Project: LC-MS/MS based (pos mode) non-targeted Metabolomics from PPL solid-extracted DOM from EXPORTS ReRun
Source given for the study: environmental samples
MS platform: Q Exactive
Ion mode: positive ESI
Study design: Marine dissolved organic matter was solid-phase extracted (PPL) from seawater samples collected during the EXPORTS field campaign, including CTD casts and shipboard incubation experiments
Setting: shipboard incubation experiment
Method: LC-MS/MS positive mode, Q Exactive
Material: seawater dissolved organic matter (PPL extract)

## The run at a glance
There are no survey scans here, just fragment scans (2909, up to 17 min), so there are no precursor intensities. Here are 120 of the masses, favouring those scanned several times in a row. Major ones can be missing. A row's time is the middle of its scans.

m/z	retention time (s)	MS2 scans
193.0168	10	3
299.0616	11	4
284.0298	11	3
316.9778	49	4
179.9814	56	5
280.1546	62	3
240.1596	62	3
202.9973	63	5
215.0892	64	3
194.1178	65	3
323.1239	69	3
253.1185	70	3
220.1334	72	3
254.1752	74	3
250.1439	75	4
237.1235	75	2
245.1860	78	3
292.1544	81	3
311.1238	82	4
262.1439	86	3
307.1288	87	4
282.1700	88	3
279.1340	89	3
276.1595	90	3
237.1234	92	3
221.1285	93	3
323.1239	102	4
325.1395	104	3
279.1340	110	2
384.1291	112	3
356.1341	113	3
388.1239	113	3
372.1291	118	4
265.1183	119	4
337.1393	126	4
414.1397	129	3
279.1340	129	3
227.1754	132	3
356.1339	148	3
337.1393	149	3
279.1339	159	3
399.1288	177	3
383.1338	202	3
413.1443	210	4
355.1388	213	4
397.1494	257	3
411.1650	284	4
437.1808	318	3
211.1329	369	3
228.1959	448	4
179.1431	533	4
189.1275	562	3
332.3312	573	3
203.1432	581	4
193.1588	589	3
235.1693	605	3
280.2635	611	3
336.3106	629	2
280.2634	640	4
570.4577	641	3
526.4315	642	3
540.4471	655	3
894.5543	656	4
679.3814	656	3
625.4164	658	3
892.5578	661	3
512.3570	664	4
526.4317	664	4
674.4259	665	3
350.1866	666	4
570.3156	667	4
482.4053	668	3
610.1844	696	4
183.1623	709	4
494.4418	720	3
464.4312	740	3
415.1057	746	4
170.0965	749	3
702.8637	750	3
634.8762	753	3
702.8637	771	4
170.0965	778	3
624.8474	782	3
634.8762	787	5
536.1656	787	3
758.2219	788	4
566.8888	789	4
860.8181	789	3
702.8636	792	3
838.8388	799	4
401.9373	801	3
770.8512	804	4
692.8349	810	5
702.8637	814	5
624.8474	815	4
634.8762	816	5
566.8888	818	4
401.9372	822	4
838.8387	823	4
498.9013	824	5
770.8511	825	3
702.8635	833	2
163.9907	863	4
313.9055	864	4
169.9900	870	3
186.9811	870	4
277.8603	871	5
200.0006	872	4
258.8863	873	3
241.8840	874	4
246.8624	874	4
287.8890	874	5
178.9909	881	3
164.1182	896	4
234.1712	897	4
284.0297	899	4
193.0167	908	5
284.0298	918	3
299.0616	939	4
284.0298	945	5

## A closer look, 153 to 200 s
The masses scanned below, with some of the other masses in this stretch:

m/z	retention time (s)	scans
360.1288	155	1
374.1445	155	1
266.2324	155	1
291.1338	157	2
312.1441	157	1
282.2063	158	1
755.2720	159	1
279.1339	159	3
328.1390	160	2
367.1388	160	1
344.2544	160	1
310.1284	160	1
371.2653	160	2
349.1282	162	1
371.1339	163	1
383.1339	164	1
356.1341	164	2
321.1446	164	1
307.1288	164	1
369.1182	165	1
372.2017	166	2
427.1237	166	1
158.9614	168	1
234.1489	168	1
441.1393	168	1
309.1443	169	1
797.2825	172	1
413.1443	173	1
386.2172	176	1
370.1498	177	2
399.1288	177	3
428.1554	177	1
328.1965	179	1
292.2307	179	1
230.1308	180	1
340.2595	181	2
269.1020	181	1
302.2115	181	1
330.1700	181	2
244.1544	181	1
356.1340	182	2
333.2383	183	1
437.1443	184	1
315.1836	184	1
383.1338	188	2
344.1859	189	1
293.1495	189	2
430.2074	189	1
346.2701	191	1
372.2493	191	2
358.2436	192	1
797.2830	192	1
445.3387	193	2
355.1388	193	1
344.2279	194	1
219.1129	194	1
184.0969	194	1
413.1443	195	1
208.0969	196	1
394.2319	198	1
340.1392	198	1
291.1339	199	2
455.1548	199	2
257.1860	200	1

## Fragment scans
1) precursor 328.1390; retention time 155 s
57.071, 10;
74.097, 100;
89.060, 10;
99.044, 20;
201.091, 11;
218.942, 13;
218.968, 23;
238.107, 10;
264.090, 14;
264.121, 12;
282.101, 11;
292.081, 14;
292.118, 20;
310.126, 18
Tentative composition C15H22NO7+.
Assigned peaks: 292.118 C15H18NO5+ (loss of 2 H2O) | 238.107 C12H16NO4+ (loss of C3H6O3) | 201.091 C13H13O2+ | 99.044 C5H7O2+ | 89.060 C4H9O2+ | 74.097 C4H12N+ | 57.071 C4H9+

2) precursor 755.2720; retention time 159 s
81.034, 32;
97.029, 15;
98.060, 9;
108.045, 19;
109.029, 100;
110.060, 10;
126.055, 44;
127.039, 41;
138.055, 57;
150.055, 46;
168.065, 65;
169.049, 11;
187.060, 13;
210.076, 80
Tentative composition C30H47N2O20+.
Assigned peaks: 210.076 C10H12NO4+ | 187.060 C8H11O5+ | 169.049 C8H9O4+ | 168.065 C8H10NO3+ | 150.055 C8H8NO2+ | 138.055 C7H8NO2+ | 127.039 C6H7O3+ | 126.055 C6H8NO2+ | 110.060 C6H8NO+ | 109.029 C6H5O2+ | 108.045 C6H6NO+ | 98.060 C5H8NO+ | 97.029 C5H5O2+ | 81.034 C5H5O+

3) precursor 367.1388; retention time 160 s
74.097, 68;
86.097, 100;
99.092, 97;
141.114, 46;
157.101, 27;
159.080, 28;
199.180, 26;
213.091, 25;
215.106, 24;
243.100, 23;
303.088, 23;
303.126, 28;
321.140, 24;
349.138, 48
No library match. No formula scored well. Low-mass fragments fit 157.101 C12H13+, 141.114 C6H13N4+, 99.092 C5H11N2+, 86.097 C5H12N+, 74.097 C4H12N+.

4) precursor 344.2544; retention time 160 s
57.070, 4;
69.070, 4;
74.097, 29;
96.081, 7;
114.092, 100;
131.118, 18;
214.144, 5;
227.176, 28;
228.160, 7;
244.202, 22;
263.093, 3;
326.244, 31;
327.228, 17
Ion C17H34N3O4+, likely [M+H]+ of C17H33N3O4; structure open.
Assigned peaks: 327.228 C17H31N2O4+ (loss of NH3) | 244.202 C12H26N3O2+ | 228.160 C12H22NO3+ | 227.176 C12H23N2O2+ | 214.144 C11H20NO3+ | 131.118 C6H15N2O+ | 114.092 C6H12NO+ | 96.081 C6H10N+ | 74.097 C4H12N+

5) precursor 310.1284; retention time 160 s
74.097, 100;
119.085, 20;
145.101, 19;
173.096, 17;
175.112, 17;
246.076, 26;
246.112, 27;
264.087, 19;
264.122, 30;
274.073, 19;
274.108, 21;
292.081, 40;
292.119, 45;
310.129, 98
Ion C15H20NO6+, likely [M+H]+ of C15H19NO6; structure open.
Assigned peaks: 310.129 precursor | 292.119 C15H18NO5+ (loss of H2O) | 274.108 C15H16NO4+ (loss of 2 H2O) | 264.087 C13H14NO5+ (loss of C2H6O) | 246.112 C14H16NO3+ (loss of CH2O2 + H2O) | 246.076 C13H12NO4+ | 175.112 C12H15O+ | 173.096 C12H13O+ | 119.085 C9H11+ | 74.097 C4H12N+

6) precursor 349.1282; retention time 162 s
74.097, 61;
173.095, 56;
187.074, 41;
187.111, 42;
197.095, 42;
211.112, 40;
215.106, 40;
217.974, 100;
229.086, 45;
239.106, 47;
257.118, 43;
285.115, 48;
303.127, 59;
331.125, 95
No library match. No formula scored well. Mass differences fit C6H8O6 to 173.095. Low-mass fragments fit 74.097 C4H12N+.

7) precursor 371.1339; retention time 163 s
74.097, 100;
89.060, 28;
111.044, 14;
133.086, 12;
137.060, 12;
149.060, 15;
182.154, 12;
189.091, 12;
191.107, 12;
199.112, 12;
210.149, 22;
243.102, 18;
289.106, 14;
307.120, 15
Tentative composition C17H23O9+.
Assigned peaks: 243.102 C15H15O3+ | 199.112 C14H15O+ | 191.107 C12H15O2+ | 189.091 C12H13O2+ | 149.060 C9H9O2+ | 137.060 C8H9O2+ | 133.086 C6H13O3+ | 111.044 C6H7O2+ | 89.060 C4H9O2+

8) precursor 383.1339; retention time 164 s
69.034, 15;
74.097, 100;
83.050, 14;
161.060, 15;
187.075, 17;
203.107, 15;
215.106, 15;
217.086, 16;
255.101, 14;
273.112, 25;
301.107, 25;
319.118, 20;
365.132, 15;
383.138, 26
Ion C18H23O9+, likely [M+H]+ of C18H22O9; structure open.
Assigned peaks: 383.138 precursor | 319.118 C17H19O6+ (loss of CH2O2 + H2O) | 301.107 C17H17O5+ | 273.112 C16H17O4+ | 217.086 C13H13O3+ | 215.106 C14H15O2+ | 203.107 C13H15O2+ | 187.075 C12H11O2+ | 161.060 C10H9O2+ | 83.050 C5H7O+ | 69.034 C4H5O+

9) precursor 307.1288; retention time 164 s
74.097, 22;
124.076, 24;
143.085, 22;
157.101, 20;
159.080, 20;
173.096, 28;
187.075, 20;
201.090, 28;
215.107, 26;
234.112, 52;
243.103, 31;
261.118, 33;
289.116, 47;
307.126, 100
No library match. No formula scored well. Low-mass fragments fit 157.101 C12H13+, 143.085 C11H11+, 124.076 C7H10NO+, 74.097 C4H12N+.

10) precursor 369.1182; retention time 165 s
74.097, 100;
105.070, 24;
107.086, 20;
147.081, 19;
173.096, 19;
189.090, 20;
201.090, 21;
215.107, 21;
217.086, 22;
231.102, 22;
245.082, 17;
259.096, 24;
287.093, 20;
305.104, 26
Ion C17H21O9+, likely [M+H]+ of C17H20O9; structure open.
Assigned peaks: 287.093 C16H15O5+ | 259.096 C15H15O4+ | 245.082 C14H13O4+ | 231.102 C14H15O3+ | 217.086 C13H13O3+ | 215.107 C14H15O2+ | 189.090 C12H13O2+ | 173.096 C12H13O+ | 147.081 C10H11O+ | 107.086 C8H11+ | 105.070 C8H9+

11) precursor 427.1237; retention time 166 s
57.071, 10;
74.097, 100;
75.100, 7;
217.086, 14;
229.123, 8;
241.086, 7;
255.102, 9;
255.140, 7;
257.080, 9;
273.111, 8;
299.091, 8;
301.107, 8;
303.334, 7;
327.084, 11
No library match. No formula scored well. Low-mass fragments fit 74.097 C4H12N+.

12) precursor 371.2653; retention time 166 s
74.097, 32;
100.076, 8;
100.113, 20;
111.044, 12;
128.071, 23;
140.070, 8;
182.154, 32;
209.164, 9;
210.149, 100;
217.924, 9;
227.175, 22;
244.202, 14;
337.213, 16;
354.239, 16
[M+H]+ of C18H34N4O4; a weak lead is N'-[6-[(6-amino-6-oxohexanoyl)amino]hexyl]hexanediamide, NC(=O)CCCCC(=O)NCCCCCCNC(=O)CCCCC(N)=O or something close to it.
Assigned peaks: 354.239 C18H32N3O4+ (loss of NH3) | 244.202 C12H26N3O2+ | 227.175 C12H23N2O2+ | 210.149 C12H20NO2+ | 182.154 C11H20NO+ | 140.070 C7H10NO2+ | 128.071 C6H10NO2+ | 111.044 C6H7O2+ | 100.113 C6H14N+ | 100.076 C5H10NO+ | 74.097 C4H12N+
Possible structures (probability): N'-[6-[(6-amino-6-oxohexanoyl)amino]hexyl]hexanediamide, NC(=O)CCCCC(=O)NCCCCCCNC(=O)CCCCC(N)=O as [M+H]+ (41%) | O=C1CCCCC(=O)NC(=O)CCCCC(=O)NCCCCCCN1 as [M+NH4]+ (in silico) (3%) | other (56%)

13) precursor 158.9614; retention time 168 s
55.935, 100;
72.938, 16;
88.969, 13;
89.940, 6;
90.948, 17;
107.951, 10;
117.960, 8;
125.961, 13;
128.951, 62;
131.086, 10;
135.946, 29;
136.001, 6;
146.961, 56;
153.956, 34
Likely salt cluster ion.

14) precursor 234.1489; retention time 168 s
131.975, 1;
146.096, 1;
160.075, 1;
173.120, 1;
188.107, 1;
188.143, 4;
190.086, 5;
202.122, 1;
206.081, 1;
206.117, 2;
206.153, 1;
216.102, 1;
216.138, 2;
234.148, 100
Ion formula C14H20NO2+; adduct and structure open. This scan alone may not settle the call.
Assigned peaks: 234.148 precursor | 216.138 C14H18NO+ (loss of H2O) | 206.117 C12H16NO2+ (loss of C2H4) | 190.086 C11H12NO2+ (loss of C3H8) | 188.143 C13H18N+ (loss of CH2O2) | 188.107 C12H14NO+ (loss of C2H6O) | 173.120 C12H15N+• | 146.096 C10H12N+ (loss of C4H8O2)

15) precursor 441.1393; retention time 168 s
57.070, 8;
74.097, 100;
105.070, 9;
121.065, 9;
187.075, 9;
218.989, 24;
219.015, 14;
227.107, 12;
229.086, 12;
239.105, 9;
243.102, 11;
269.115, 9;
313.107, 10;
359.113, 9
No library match. No formula scored well. Low-mass fragments fit 121.065 C8H9O+, 105.070 C8H9+, 74.097 C4H12N+, 57.070 C4H9+.

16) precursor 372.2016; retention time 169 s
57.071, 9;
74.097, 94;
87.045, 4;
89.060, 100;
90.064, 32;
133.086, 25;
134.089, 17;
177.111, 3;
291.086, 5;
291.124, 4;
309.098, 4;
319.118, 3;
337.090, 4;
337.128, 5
Tentative composition C18H30NO7+. This scan alone may not settle the call.
Assigned peaks: 291.124 C16H19O5+ | 133.086 C6H13O3+ | 89.060 C4H9O2+ | 74.097 C4H12N+ | 57.071 C4H9+

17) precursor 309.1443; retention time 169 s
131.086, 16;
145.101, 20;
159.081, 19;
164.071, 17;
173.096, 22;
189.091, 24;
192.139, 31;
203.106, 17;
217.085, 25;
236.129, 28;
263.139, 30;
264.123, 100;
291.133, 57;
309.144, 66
Ion formula C15H21N2O5+; adduct and structure open. This scan alone may not settle the call.
Assigned peaks: 309.144 precursor | 264.123 C14H18NO4+ (loss of CH3NO) | 263.139 C14H19N2O3+ (loss of CH2O2) | 236.129 C13H18NO3+ (loss of C2H3NO2) | 203.106 C13H15O2+ | 192.139 C12H18NO+ | 189.091 C12H13O2+ | 173.096 C12H13O+ | 164.071 C9H10NO2+ | 159.081 C11H11O+ | 145.101 C11H13+ | 131.086 C10H11+

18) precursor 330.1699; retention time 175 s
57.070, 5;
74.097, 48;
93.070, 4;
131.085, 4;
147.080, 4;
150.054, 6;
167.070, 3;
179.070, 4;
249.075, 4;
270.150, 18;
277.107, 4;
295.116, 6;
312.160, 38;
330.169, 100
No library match. No formula scored well. Mass differences fit H2O to 312.160, C2H4O2 to 270.150. Low-mass fragments fit 93.070 C7H9+, 74.097 C4H12N+, 57.070 C4H9+.

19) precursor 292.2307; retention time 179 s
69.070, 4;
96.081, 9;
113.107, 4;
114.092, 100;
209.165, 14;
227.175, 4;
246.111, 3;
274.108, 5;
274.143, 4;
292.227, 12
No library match. Formula candidates: C15H34NO2S+, score 0.41.

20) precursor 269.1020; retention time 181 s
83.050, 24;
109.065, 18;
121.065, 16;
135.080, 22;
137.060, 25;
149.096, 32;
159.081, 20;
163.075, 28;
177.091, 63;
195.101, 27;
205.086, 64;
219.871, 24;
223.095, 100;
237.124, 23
Ion C13H17O6+, likely [M+H]+ of C13H16O6; structure open.
Assigned peaks: 205.086 C12H13O3+ (loss of CH2O2 + H2O) | 195.101 C11H15O3+ (loss of C2H2O3) | 177.091 C11H13O2+ (loss of C2H4O4) | 163.075 C10H11O2+ | 159.081 C11H11O+ | 149.096 C10H13O+ | 137.060 C8H9O2+ | 135.080 C9H11O+ | 121.065 C8H9O+ | 109.065 C7H9O+ | 83.050 C5H7O+

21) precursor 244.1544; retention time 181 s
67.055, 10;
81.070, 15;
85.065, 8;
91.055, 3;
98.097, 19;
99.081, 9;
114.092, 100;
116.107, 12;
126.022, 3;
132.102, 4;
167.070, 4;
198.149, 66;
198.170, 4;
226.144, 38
Ion formula C12H22NO4+; adduct and structure open. This scan alone may not settle the call.
Assigned peaks: 226.144 C12H20NO3+ (loss of H2O) | 198.149 C11H20NO2+ (loss of CH2O2) | 132.102 C6H14NO2+ | 116.107 C6H14NO+ | 114.092 C6H12NO+ | 99.081 C6H11O+ | 98.097 C6H12N+ | 85.065 C5H9O+ | 81.070 C6H9+ | 67.055 C5H7+

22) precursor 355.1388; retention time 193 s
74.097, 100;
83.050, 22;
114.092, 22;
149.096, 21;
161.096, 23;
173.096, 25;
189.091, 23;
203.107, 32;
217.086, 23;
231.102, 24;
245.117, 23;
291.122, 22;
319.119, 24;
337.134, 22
Ion C17H23O8+, likely [M+H]+ of C17H22O8; structure open.
Assigned peaks: 319.119 C17H19O6+ (loss of 2 H2O) | 245.117 C15H17O3+ | 231.102 C14H15O3+ | 217.086 C13H13O3+ | 203.107 C13H15O2+ | 189.091 C12H13O2+ | 173.096 C12H13O+ | 161.096 C11H13O+ | 149.096 C10H13O+ | 83.050 C5H7O+

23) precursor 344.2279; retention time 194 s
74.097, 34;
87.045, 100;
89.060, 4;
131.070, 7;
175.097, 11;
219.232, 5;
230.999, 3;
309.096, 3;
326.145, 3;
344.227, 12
Tentative composition C14H34NO8+.
Assigned peaks: 344.227 precursor | 175.097 C8H15O4+ | 131.070 C6H11O3+ | 89.060 C4H9O2+ | 87.045 C4H7O2+

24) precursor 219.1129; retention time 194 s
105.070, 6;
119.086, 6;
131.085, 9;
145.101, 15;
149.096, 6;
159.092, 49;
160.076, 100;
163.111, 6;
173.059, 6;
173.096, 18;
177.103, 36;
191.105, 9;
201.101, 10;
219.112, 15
[M+H]+ of C12H14N2O2; a weak lead is N-Acetylserotonin, CC(=O)NCCc1c[nH]c2ccc(O)cc12 or something close to it. Class: Indoles and derivatives.
Assigned peaks: 219.112 precursor | 177.103 C10H13N2O+ (loss of C2H2O) | 163.111 C11H15O+ (loss of CN2O) | 160.076 C10H10NO+ (loss of C2H5NO) | 159.092 C10H11N2+ (loss of C2H4O2) | 149.096 C10H13O+ (loss of C2H2N2O) | 145.101 C11H13+ (loss of CH2N2O2) | 131.085 C10H11+ (loss of C2H4N2O2) | 119.086 C9H11+ | 105.070 C8H9+
Possible structures for C12H14N2O2 [M+H]+ (probability): N-Acetylserotonin, CC(=O)NCCc1c[nH]c2ccc(O)cc12 (10%) | N-[2-(2-oxo-1,3-dihydroindol-3-yl)ethyl]acetamide, CC(=O)NCCC1C(=O)Nc2ccccc21 (9%) | 1-acetyl-1,2,3,3a,8,8ahexahydropyrrolo[2,3-b]indol-3a-ol, CC(=O)N1CCC2(O)c3ccccc3NC12 (4%) | other (77%)

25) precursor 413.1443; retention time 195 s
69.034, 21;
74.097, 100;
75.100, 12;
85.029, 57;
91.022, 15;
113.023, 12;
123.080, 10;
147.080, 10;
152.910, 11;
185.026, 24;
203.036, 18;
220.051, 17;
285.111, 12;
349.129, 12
Ion C19H25O10+, likely [M+H]+ of C19H24O10; structure open. Some main peaks are unassigned, so the spectrum may be mixed.

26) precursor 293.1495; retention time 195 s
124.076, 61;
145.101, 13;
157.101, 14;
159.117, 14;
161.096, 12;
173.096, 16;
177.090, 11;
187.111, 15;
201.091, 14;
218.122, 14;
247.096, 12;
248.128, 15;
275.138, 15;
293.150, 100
Ion C15H21N2O4+, likely [M+H]+ of C15H20N2O4; structure open.
Assigned peaks: 293.150 precursor | 248.128 C14H18NO3+ (loss of CH3NO) | 247.096 C14H15O4+ (loss of CH6N2) | 201.091 C13H13O2+ (loss of C2H8N2O2) | 187.111 C13H15O+ | 173.096 C12H13O+ | 161.096 C11H13O+ | 159.117 C12H15+ | 157.101 C12H13+ | 145.101 C11H13+ | 124.076 C7H10NO+

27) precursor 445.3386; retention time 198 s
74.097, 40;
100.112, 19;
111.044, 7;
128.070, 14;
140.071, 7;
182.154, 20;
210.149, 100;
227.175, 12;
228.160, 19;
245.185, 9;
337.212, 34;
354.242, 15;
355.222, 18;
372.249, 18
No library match. Formula candidates: C22H45N4O5+, score 0.13. Low-mass fragments fit 140.071 C7H10NO2+, 111.044 C6H7O2+, 100.112 C6H14N+, 74.097 C4H12N+.

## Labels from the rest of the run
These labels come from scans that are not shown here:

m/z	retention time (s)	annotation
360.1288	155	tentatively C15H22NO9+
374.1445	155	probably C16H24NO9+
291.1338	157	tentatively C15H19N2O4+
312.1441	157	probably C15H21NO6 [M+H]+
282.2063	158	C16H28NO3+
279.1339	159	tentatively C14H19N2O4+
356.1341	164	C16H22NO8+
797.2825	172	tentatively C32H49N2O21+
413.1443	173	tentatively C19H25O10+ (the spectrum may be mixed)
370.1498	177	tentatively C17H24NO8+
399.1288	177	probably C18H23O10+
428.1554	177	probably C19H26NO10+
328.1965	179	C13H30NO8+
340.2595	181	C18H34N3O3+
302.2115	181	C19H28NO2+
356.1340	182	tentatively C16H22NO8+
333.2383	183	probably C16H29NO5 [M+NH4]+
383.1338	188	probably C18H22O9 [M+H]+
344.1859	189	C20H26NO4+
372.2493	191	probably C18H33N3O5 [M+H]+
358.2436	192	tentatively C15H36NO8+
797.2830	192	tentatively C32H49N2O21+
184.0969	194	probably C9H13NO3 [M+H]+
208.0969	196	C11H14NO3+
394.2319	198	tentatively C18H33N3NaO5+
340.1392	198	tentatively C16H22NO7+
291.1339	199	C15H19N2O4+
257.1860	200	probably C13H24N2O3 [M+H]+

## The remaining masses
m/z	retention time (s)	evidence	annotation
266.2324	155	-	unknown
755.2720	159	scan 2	tentatively C30H47N2O20+
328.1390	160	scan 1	tentatively C15H22NO7+
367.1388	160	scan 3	unknown
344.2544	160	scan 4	probably C17H33N3O4 [M+H]+
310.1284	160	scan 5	probably C15H19NO6 [M+H]+
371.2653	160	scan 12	tentatively N'-[6-[(6-amino-6-oxohexanoyl)amino]hexyl]hexanediamide or an isomer, C18H34N4O4 [M+H]+, usually a lab contaminant
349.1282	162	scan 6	unknown
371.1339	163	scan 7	tentatively C17H23O9+
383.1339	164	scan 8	probably C18H22O9 [M+H]+
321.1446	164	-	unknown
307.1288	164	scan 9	unknown
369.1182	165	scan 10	probably C17H20O9 [M+H]+
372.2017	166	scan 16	tentatively C18H30NO7+
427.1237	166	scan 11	unknown
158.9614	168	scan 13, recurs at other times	probably a salt cluster ion (perhaps background, or a peak's tail)
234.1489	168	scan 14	probably C14H20NO2+
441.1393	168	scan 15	unknown
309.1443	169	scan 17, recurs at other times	probably C15H21N2O5+ (perhaps background, or a peak's tail)
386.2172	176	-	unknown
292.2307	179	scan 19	unknown
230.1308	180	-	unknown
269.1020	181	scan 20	probably C13H16O6 [M+H]+
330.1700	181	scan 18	unknown
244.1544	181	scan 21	probably C12H22NO4+
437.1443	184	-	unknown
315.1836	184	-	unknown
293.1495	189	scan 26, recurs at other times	probably C15H20N2O4 [M+H]+ (perhaps background, or a peak's tail)
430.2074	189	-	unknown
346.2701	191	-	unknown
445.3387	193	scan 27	unknown
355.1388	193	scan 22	probably C17H22O8 [M+H]+
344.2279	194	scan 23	tentatively C14H34NO8+
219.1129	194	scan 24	tentatively N-Acetylserotonin or an isomer, C12H14N2O2 [M+H]+
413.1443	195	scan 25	probably C19H24O10 [M+H]+ (the spectrum may be mixed)
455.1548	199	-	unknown